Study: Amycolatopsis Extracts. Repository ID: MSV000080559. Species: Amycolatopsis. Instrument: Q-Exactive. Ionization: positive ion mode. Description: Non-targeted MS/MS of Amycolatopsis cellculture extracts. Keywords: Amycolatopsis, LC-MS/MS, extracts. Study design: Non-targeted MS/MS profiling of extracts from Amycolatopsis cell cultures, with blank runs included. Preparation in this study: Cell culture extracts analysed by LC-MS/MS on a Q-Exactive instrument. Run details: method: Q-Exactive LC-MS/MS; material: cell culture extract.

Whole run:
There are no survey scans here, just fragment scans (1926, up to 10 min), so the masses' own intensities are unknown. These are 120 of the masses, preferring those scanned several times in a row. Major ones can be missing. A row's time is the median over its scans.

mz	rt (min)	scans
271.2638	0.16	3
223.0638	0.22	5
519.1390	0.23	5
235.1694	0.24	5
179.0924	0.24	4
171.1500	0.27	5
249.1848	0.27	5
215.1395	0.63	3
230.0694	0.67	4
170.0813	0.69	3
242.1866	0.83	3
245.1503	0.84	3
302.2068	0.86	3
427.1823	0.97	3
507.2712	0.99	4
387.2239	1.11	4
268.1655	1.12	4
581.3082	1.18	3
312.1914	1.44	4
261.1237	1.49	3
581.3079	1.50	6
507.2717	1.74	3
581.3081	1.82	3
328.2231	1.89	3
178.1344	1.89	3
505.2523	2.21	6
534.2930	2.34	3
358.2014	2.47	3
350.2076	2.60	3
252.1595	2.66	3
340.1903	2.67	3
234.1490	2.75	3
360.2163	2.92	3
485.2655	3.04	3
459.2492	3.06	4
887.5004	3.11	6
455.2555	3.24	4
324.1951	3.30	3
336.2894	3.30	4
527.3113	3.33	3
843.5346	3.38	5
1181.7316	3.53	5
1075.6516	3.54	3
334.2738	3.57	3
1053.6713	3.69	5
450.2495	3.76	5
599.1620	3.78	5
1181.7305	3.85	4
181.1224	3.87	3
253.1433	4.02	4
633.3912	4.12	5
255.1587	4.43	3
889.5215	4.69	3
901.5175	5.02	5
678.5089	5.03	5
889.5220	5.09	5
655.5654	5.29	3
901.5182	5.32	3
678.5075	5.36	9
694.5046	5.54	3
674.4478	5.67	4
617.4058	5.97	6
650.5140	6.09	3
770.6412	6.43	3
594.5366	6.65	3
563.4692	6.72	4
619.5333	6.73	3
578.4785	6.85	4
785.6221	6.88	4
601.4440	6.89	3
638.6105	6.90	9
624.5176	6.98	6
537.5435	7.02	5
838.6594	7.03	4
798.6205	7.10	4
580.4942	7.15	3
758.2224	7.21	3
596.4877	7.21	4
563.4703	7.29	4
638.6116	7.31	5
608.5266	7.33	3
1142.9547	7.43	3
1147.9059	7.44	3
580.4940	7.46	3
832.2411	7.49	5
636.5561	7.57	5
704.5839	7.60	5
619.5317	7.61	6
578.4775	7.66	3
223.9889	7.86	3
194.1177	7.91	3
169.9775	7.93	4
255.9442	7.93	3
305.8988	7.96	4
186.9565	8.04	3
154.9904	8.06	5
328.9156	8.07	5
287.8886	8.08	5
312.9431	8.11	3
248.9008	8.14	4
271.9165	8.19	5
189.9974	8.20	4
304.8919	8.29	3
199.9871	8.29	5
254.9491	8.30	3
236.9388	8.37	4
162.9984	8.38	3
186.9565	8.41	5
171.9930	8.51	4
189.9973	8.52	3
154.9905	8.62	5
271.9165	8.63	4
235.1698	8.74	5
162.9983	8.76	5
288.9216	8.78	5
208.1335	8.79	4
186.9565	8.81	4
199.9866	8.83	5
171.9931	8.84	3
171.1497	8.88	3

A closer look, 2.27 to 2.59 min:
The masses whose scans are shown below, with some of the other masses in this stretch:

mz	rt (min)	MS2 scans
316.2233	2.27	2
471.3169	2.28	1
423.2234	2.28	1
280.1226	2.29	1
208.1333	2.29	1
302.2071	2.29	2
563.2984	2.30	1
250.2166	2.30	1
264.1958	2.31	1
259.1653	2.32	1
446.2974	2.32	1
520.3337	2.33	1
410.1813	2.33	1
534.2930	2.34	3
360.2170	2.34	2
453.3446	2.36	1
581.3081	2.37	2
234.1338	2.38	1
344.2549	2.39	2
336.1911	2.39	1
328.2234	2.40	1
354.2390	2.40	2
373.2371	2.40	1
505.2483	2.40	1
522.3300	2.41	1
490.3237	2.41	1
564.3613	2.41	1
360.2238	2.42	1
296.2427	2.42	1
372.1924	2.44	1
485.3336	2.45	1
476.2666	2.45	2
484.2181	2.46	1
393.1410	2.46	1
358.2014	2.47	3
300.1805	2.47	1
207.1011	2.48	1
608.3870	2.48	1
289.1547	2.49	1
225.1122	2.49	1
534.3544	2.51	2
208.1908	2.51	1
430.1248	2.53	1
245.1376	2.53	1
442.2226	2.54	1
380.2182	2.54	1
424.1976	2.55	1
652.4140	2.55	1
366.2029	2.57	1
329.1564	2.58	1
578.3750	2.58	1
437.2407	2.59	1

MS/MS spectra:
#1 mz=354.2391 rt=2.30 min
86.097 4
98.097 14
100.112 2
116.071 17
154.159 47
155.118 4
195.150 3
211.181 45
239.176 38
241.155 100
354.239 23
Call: Likely formula C18H31N3O4 ([M+H]+, ion C18H32N3O4+).
Peak assignments: 354.239: precursor | 241.155: C12H21N2O3+ (C6H11NO lost) | 239.176: C13H23N2O2+ (C5H9NO2 lost) | 211.181: C12H23N2O+ (C6H9NO3 lost) | 155.118: C8H15N2O+ (C10H17NO3 lost) | 154.159: C10H20N+ | 116.071: C5H10NO2+ | 98.097: C6H12N+

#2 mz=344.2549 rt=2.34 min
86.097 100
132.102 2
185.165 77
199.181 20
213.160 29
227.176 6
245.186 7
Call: Tentatively Val-Leu-Ile, CCC(C)C(NC(=O)C(CC(C)C)NC(=O)C(N)C(C)C)C(=O)O or a related isomer (C17H33N3O4, [M+H]+). Class: Polypeptides.
Peak assignments: 245.186: C12H25N2O3+ (C5H9NO lost) | 227.176: C12H23N2O2+ (C5H11NO2 lost) | 213.160: C11H21N2O2+ (C6H13NO2 lost) | 199.181: C11H23N2O+ (C6H11NO3 lost) | 185.165: C10H21N2O+ (C7H13NO3 lost) | 86.097: C5H12N+

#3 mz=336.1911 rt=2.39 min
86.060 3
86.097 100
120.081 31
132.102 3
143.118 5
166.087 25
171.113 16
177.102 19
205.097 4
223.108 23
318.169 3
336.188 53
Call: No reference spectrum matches. Formula candidates: C17H26N3O4+, score 0.10. By mass alone: 120.081 C8H10N+, 86.097 C5H12N+.

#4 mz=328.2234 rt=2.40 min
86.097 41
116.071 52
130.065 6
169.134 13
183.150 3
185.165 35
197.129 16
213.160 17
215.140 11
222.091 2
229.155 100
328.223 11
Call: Likely formula C16H29N3O4 ([M+H]+, ion C16H30N3O4+). Class: Carboxylic acids and derivatives.
Peak assignments: 328.223: precursor | 229.155: C11H21N2O3+ (C5H9NO lost) | 215.140: C10H19N2O3+ (C6H11NO lost) | 213.160: C11H21N2O2+ (C5H9NO2 lost) | 197.129: C10H17N2O2+ (C6H13NO2 lost) | 185.165: C10H21N2O+ (C6H9NO3 lost) | 169.134: C9H17N2O+ (C7H13NO3 lost) | 130.065: C9H8N+ | 116.071: C5H10NO2+ | 86.097: C5H12N+

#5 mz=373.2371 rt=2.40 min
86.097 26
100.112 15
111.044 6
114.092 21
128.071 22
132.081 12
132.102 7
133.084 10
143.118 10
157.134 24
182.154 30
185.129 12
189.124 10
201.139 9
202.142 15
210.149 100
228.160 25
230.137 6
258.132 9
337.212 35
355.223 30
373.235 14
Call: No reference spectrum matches. Formula: undetermined. By mass alone: 132.081 C9H10N+, 100.112 C6H14N+, 86.097 C5H12N+.

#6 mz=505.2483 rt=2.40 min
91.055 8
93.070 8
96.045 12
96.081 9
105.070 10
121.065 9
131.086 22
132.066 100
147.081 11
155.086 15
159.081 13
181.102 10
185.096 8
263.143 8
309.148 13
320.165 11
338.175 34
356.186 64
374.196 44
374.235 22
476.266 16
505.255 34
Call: Likely formula C24H33N5O7 ([M+H]+, ion C24H34N5O7+). What was isolated is the M+1 isotope of that ion.

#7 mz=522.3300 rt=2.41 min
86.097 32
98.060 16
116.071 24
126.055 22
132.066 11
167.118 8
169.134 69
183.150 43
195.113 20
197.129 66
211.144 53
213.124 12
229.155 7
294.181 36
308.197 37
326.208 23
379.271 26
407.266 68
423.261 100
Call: Ion formula probably C26H44N5O6+.
Peak assignments: 423.261: C21H35N4O5+ (C5H9NO lost) | 407.266: C21H35N4O4+ (C5H9NO2 lost) | 379.271: C20H35N4O3+ (C6H9NO3 lost) | 326.208: C16H28N3O4+ (C10H16N2O2 lost) | 308.197: C16H26N3O3+ | 294.181: C15H24N3O3+ | 229.155: C11H21N2O3+ | 213.124: C10H17N2O3+ | 211.144: C11H19N2O2+ | 197.129: C10H17N2O2+ | 195.113: C10H15N2O2+ | 183.150: C10H19N2O+ | 169.134: C9H17N2O+ | 167.118: C9H15N2O+ | 132.066: C5H10NO3+ | 126.055: C6H8NO2+ | 116.071: C5H10NO2+ | 98.060: C5H8NO+ | 86.097: C5H12N+
Structure candidates for C26H43N5O6 [M+H]+, most likely first: 0.09 CC(C)CC(N)C(=O)N1CCCC1C(=O)NC(C(=O)N1CCCC1C(=O)N1CCCC1C(=O)O)C(C)C | 0.08 CC=C1NC(=O)C(C(C)CC)NC(=O)C2CCCN2C(=O)C(C(C)O)N(C)C(=O)C(C(C)CC)NC1=O (in silico) | 0.04 CCC(C)C(NC(=O)C1CCCN1C(=O)C1CCCN1C(=O)C(NC(=O)C1CCCN1)C(C)C)C(=O)O (in silico) | 0.79 something else

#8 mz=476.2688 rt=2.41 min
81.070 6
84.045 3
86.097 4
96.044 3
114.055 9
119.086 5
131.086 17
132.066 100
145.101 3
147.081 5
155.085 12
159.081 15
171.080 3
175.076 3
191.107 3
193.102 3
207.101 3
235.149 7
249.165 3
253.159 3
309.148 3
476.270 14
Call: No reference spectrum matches. Formula candidates: C23H42NO7S+, score 0.29. By mass alone: 155.085 C12H11+, 132.066 C5H10NO3+, 131.086 C10H11+, 119.086 C9H11+, 114.055 C5H8NO2+, 81.070 C6H9+.

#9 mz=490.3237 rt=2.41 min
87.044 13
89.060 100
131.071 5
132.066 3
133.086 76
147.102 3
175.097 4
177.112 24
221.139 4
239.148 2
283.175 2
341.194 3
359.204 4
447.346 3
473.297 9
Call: Likely COCCOCCOCCOCCOCCOCCOCCOCCOCCOCCO (C21H44O11, [M+NH4]+). Class: Organooxygen compounds.
Peak assignments: 473.297: C21H45O11+ (NH3 lost) | 177.112: C8H17O4+ | 133.086: C6H13O3+ | 131.071: C6H11O3+ | 89.060: C4H9O2+ | 87.044: C4H7O2+
Structure candidates for C21H44O11 [M+NH4]+, most likely first: 0.72 COCCOCCOCCOCCOCCOCCOCCOCCOCCOCCO | 0.28 something else

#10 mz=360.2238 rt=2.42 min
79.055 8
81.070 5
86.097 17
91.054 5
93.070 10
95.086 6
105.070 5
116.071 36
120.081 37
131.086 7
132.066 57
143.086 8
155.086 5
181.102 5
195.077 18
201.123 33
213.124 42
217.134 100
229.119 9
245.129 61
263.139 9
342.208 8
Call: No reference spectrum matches. Formula: undetermined. By mass alone: 143.086 C11H11+, 132.066 C5H10NO3+, 131.086 C10H11+, 120.081 C8H10N+, 116.071 C5H10NO2+, 105.070 C8H9+, 95.086 C7H11+, 93.070 C7H9+, 86.097 C5H12N+, 79.055 C6H7+.

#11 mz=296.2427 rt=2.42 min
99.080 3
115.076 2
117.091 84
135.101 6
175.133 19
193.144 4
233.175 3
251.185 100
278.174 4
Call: [M+NH4]+ of C14H30O5; best candidate, uncertain: CCOCC(C)OCC(C)OCC(C)OCC(C)O. Class: Organooxygen compounds.
Peak assignments: 251.185: C12H27O5+ (C2H7N lost) | 193.144: C9H21O4+ (C5H13NO lost) | 135.101: C6H15O3+ (C8H19NO2 lost) | 117.091: C6H13O2+
Structure candidates for C14H30O5 [M+NH4]+, most likely first: 0.62 CCOCC(C)OCC(C)OCC(C)OCC(C)O | 0.06 2-[2-[2-(2-ethoxypropoxy)propoxy]propoxy]propan-1-ol, CCOC(C)COC(C)COC(C)COC(C)CO | 0.32 something else

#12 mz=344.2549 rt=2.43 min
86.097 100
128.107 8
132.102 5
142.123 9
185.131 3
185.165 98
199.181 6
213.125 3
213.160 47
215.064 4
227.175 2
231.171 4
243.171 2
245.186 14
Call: Tentatively Val-Leu-Ile, CCC(C)C(NC(=O)C(CC(C)C)NC(=O)C(N)C(C)C)C(=O)O or a related isomer (C17H33N3O4, [M+H]+).
Peak assignments: 245.186: C12H25N2O3+ (C5H9NO lost) | 231.171: C11H23N2O3+ (C6H11NO lost) | 213.160: C11H21N2O2+ (C6H13NO2 lost) | 199.181: C11H23N2O+ (C6H11NO3 lost) | 185.165: C10H21N2O+ (C7H13NO3 lost) | 142.123: C8H16NO+ | 132.102: C6H14NO2+ | 128.107: C7H14NO+ | 86.097: C5H12N+

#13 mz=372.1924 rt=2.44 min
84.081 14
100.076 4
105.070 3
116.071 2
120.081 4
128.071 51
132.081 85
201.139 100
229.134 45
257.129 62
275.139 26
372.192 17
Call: Likely formula C20H25N3O4 ([M+H]+, ion C20H26N3O4+).
Peak assignments: 372.192: precursor | 275.139: C15H19N2O3+ (C5H7NO lost) | 257.129: C15H17N2O2+ (C5H9NO2 lost) | 229.134: C14H17N2O+ (C6H9NO3 lost) | 201.139: C13H17N2+ (C7H9NO4 lost) | 132.081: C9H10N+ | 128.071: C6H10NO2+ | 100.076: C5H10NO+ | 84.081: C5H10N+

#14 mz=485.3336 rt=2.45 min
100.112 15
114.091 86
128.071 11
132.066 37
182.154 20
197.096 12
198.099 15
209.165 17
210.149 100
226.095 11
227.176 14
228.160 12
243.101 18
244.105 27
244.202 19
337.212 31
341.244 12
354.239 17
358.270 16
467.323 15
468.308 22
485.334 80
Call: Likely formula C24H44N4O6 ([M+H]+, ion C24H45N4O6+). Class: Fatty Acyls.
Peak assignments: 485.334: precursor | 468.308: C24H42N3O6+ (NH3 lost) | 467.323: C24H43N4O5+ (H2O lost) | 358.270: C18H36N3O4+ (C6H9NO2 lost) | 354.239: C18H32N3O4+ (C6H13NO2 lost) | 341.244: C18H33N2O4+ (C6H12N2O2 lost) | 337.212: C18H29N2O4+ (C6H16N2O2 lost) | 244.202: C12H26N3O2+ | 244.105: C10H16N2O5+• | 243.101: C15H15O3+ | 228.160: C12H22NO3+ | 227.176: C12H23N2O2+ | 226.095: C10H14N2O4+• | 210.149: C12H20NO2+ | 209.165: C12H21N2O+ | 198.099: C9H14N2O3+• | 197.096: C14H13O+ | 182.154: C11H20NO+ | 132.066: C5H10NO3+ | 128.071: C6H10NO2+ | 114.091: C6H12NO+ | 100.112: C6H14N+

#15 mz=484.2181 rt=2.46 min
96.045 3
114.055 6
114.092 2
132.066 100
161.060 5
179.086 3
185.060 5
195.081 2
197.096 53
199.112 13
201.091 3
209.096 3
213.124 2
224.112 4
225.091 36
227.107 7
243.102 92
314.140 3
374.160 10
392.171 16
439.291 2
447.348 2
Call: Ion formula probably C23H34NO10+.
Peak assignments: 392.171: C20H26NO7+ (C3H8O3 lost) | 374.160: C20H24NO6+ | 243.102: C15H15O3+ | 227.107: C15H15O2+ | 225.091: C15H13O2+ | 199.112: C14H15O+ | 197.096: C14H13O+ | 185.060: C12H9O2+ | 161.060: C10H9O2+

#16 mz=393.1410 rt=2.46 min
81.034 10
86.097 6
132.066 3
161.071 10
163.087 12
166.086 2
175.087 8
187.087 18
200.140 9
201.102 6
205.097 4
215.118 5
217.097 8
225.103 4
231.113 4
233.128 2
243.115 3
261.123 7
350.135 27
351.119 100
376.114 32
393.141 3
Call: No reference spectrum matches. Formula candidates: C17H21N4O7+, score 0.72; C18H25N4O2S2+, score 0.15. If C17H21N4O7+: fragment formulas: 376.114 C17H18N3O7+, 351.119 C16H19N2O7+, 350.135 C16H20N3O6+, 261.123 C14H17N2O3+, 231.113 C13H15N2O2+, 217.097 C12H13N2O2+, 215.118 C13H15N2O+, 201.102 C12H13N2O+, 187.087 C11H11N2O+, 175.087 C10H11N2O+, 163.087 C9H11N2O+, 161.071 C9H9N2O+, 86.097 C5H12N+, 81.034 C5H5O+. Neutral losses: NH3 to 376.114, HNCO to 350.135.

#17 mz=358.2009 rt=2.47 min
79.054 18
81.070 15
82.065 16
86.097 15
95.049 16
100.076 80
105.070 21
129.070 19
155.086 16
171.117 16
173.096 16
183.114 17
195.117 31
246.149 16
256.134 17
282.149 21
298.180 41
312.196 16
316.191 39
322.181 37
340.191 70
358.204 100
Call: Ion formula C21H28NO4+; adduct and structure open. May be an in-source fragment.
Peak assignments: 358.204: precursor | 340.191: C21H26NO3+ (H2O lost) | 322.181: C21H24NO2+ (2 H2O lost) | 316.191: C19H26NO3+ (C2H2O lost) | 312.196: C20H26NO2+ (CH2O2 lost) | 298.180: C19H24NO2+ (C2H4O2 lost) | 282.149: C18H20NO2+ (C3H8O2 lost) | 256.134: C16H18NO2+ (C5H10O2 lost) | 246.149: C15H20NO2+ (C6H8O2 lost) | 195.117: C15H15+ (C6H13NO4 lost) | 173.096: C12H13O+ (C9H15NO3 lost) | 171.117: C13H15+ (C8H13NO4 lost) | 155.086: C12H11+ | 129.070: C10H9+ | 105.070: C8H9+ | 100.076: C5H10NO+ | 95.049: C6H7O+ | 86.097: C5H12N+ | 82.065: C5H8N+ | 81.070: C6H9+ | 79.054: C6H7+

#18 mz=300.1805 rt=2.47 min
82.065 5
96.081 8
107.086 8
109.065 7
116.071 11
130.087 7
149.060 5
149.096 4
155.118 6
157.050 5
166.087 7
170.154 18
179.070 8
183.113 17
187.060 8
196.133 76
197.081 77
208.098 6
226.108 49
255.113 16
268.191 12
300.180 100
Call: Ion formula probably C15H26NO5+.
Peak assignments: 300.180: precursor | 226.108: C11H16NO4+ (C4H10O lost) | 197.081: C10H13O4+ (C5H13NO lost) | 196.133: C11H18NO2+ (C4H8O3 lost) | 187.060: C8H11O5+ (C7H15N lost) | 170.154: C10H20NO+ (C5H6O4 lost) | 166.087: C9H12NO2+ (C6H14O3 lost) | 157.050: C7H9O4+ (C8H17NO lost) | 149.096: C10H13O+ (C5H13NO4 lost) | 149.060: C9H9O2+ | 130.087: C6H12NO2+ (C9H14O3 lost) | 116.071: C5H10NO2+ (C10H16O3 lost) | 109.065: C7H9O+ (C8H17NO4 lost) | 107.086: C8H11+ (C7H15NO5 lost) | 96.081: C6H10N+ | 82.065: C5H8N+

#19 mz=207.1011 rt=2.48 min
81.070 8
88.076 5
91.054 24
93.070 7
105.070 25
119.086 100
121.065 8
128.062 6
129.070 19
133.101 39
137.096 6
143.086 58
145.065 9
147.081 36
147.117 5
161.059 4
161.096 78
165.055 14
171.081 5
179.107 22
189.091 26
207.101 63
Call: Ion formula C12H15O3+; adduct and structure open.
Peak assignments: 207.101: precursor | 189.091: C12H13O2+ (H2O lost) | 179.107: C11H15O2+ (CO lost) | 171.081: C12H11O+ (2 H2O lost) | 165.055: C9H9O3+ (C3H6 lost) | 161.096: C11H13O+ (CH2O2 lost) | 147.081: C10H11O+ (C2H4O2 lost) | 145.065: C10H9O+ (C2H6O2 lost) | 143.086: C11H11+ (CH2O2 + H2O lost) | 137.096: C9H13O+ (C3H2O2 lost) | 133.101: C10H13+ (C2H2O3 lost) | 129.070: C10H9+ (C2H6O3 lost) | 121.065: C8H9O+ (C4H6O2 lost) | 119.086: C9H11+ (C3H4O3 lost) | 105.070: C8H9+ (C4H6O3 lost) | 93.070: C7H9+ (C5H6O3 lost) | 91.054: C7H7+ (C5H8O3 lost) | 81.070: C6H9+ (C6H6O3 lost)

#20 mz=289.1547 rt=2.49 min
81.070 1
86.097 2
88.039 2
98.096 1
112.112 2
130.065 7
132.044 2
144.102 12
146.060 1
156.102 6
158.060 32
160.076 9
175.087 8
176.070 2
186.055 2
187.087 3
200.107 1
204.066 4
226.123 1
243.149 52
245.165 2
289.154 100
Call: Likely formula C16H20N2O3 ([M+H]+, ion C16H21N2O3+). Class: Carboxylic acids and derivatives.
Peak assignments: 289.154: precursor | 243.149: C15H19N2O+ (CH2O2 lost) | 204.066: C11H10NO3+ (C5H11N lost) | 187.087: C11H11N2O+ (C5H10O2 lost) | 186.055: C11H8NO2+ (C5H13NO lost) | 175.087: C10H11N2O+ (C6H10O2 lost) | 160.076: C10H10NO+ (C6H11NO2 lost) | 158.060: C10H8NO+ (C6H13NO2 lost) | 156.102: C8H14NO2+ (C8H7NO lost) | 144.102: C7H14NO2+ (C9H7NO lost) | 130.065: C9H8N+ (C7H13NO3 lost) | 112.112: C7H14N+ (C9H7NO3 lost) | 88.039: C3H6NO2+

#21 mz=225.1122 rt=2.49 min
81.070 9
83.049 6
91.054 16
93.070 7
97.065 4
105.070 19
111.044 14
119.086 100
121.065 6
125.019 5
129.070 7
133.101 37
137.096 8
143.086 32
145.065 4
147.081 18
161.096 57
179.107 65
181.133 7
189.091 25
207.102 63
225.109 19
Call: Ion formula C12H17O4+; adduct and structure open.
Peak assignments: 207.102: C12H15O3+ (H2O lost) | 189.091: C12H13O2+ (2 H2O lost) | 179.107: C11H15O2+ (CH2O2 lost) | 161.096: C11H13O+ (CH2O2 + H2O lost) | 147.081: C10H11O+ (C2H6O3 lost) | 145.065: C10H9O+ | 143.086: C11H11+ | 137.096: C9H13O+ (C3H4O3 lost) | 133.101: C10H13+ (C2H4O4 lost) | 129.070: C10H9+ | 121.065: C8H9O+ (C4H8O3 lost) | 119.086: C9H11+ (C3H6O4 lost) | 111.044: C6H7O2+ (C6H10O2 lost) | 105.070: C8H9+ (C4H8O4 lost) | 97.065: C6H9O+ (C6H8O3 lost) | 93.070: C7H9+ (C5H8O4 lost) | 91.054: C7H7+ (C5H10O4 lost) | 83.049: C5H7O+ (C7H10O3 lost) | 81.070: C6H9+ (C6H8O4 lost)

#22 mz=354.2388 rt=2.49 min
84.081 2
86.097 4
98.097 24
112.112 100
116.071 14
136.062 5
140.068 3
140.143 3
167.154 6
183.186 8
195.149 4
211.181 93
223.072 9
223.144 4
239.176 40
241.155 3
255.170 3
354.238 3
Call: Likely formula C18H31N3O4 ([M+H]+, ion C18H32N3O4+).
Peak assignments: 354.238: precursor | 239.176: C13H23N2O2+ (C5H9NO2 lost) | 223.144: C12H19N2O2+ (C6H13NO2 lost) | 211.181: C12H23N2O+ (C6H9NO3 lost) | 195.149: C11H19N2O+ (C7H13NO3 lost) | 183.186: C11H23N2+ (C7H9NO4 lost) | 167.154: C10H19N2+ (C8H13NO4 lost) | 116.071: C5H10NO2+ | 112.112: C7H14N+ | 98.097: C6H12N+

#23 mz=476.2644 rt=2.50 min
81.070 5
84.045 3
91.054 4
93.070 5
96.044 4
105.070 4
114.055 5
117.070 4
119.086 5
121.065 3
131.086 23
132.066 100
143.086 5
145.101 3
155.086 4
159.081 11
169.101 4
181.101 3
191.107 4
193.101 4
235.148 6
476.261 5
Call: Ion formula probably C26H38NO7+.
Peak assignments: 476.261: precursor | 235.148: C18H19+ | 193.101: C15H13+ | 191.107: C12H15O2+ | 159.081: C11H11O+ | 155.086: C12H11+ | 143.086: C11H11+ | 132.066: C5H10NO3+ | 131.086: C10H11+ | 119.086: C9H11+ | 117.070: C9H9+ | 114.055: C5H8NO2+ | 96.044: C5H6NO+ | 93.070: C7H9+ | 91.054: C7H7+ | 81.070: C6H9+

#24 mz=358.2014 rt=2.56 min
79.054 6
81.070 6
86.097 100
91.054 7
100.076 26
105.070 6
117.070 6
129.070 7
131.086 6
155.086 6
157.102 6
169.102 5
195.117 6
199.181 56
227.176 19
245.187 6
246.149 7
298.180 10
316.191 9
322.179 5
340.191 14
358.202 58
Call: Ion formula C21H28NO4+; adduct and structure open. A better scan would help confirm this.
Peak assignments: 358.202: precursor | 340.191: C21H26NO3+ (H2O lost) | 322.179: C21H24NO2+ (2 H2O lost) | 316.191: C19H26NO3+ (C2H2O lost) | 298.180: C19H24NO2+ (C2H4O2 lost) | 246.149: C15H20NO2+ (C6H8O2 lost) | 195.117: C15H15+ (C6H13NO4 lost) | 169.102: C13H13+ (C8H15NO4 lost) | 157.102: C12H13+ | 155.086: C12H11+ | 131.086: C10H11+ | 129.070: C10H9+ | 117.070: C9H9+ | 105.070: C8H9+ | 100.076: C5H10NO+ | 91.054: C7H7+ | 86.097: C5H12N+ | 81.070: C6H9+ | 79.054: C6H7+

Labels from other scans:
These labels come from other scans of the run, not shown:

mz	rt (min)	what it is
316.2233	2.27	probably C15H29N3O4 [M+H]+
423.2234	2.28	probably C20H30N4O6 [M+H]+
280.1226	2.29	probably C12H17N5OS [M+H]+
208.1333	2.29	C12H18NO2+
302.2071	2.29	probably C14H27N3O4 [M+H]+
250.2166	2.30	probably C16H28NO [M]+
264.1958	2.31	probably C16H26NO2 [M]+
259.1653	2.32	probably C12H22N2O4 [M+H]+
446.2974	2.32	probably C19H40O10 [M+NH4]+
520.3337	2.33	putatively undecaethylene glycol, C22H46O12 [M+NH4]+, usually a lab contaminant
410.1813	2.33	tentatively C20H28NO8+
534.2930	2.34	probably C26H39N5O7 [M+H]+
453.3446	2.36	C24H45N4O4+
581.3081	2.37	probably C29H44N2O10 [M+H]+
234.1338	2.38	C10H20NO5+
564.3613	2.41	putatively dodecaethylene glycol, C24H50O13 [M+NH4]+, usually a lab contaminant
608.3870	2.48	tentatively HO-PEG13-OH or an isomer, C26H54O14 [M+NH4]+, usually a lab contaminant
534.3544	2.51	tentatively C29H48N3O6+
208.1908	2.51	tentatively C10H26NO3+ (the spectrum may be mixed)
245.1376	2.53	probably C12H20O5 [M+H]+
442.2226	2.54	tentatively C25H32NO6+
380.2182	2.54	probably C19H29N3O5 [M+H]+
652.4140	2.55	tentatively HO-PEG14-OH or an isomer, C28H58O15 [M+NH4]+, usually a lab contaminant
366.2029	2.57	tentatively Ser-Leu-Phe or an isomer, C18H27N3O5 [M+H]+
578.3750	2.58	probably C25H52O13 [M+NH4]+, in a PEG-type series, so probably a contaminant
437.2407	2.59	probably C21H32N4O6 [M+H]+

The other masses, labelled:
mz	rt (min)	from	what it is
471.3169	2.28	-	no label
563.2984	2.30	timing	probably [M+H-H2O]+ of the molecule that gives 581.3081 (C29H44N2O10)
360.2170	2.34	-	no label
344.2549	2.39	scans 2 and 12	tentatively Val-Leu-Ile or an isomer, C17H33N3O4 [M+H]+
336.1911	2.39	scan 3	no label
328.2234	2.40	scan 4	probably C16H29N3O4 [M+H]+
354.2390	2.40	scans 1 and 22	probably C18H31N3O4 [M+H]+
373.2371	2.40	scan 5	no label
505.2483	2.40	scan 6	perhaps an isotope peak of C24H34N5O7+
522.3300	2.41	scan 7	tentatively C26H44N5O6+
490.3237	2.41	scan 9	likely COCCOCCOCCOCCOCCOCCOCCOCCOCCOCCO, C21H44O11 [M+NH4]+, usually a lab contaminant
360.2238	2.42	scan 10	no label
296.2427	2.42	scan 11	tentatively CCOCC(C)OCC(C)OCC(C)OCC(C)O, C14H30O5 [M+NH4]+, usually a lab contaminant
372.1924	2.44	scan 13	probably C20H25N3O4 [M+H]+
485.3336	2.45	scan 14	probably C24H44N4O6 [M+H]+
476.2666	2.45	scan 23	tentatively C26H38NO7+
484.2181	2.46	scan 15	tentatively C23H34NO10+
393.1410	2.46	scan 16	no label
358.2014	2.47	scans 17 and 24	C21H28NO4+
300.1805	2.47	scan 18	tentatively C15H26NO5+
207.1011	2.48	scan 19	C12H15O3+
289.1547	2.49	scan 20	probably C16H20N2O3 [M+H]+
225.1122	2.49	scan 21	C12H17O4+
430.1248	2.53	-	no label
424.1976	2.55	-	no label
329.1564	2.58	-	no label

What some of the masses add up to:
- At 2.37 min, 2 masses probably come from one molecule, C29H44N2O10: 581.3081 [M+H]+ and 563.2984 [M+H-H2O]+.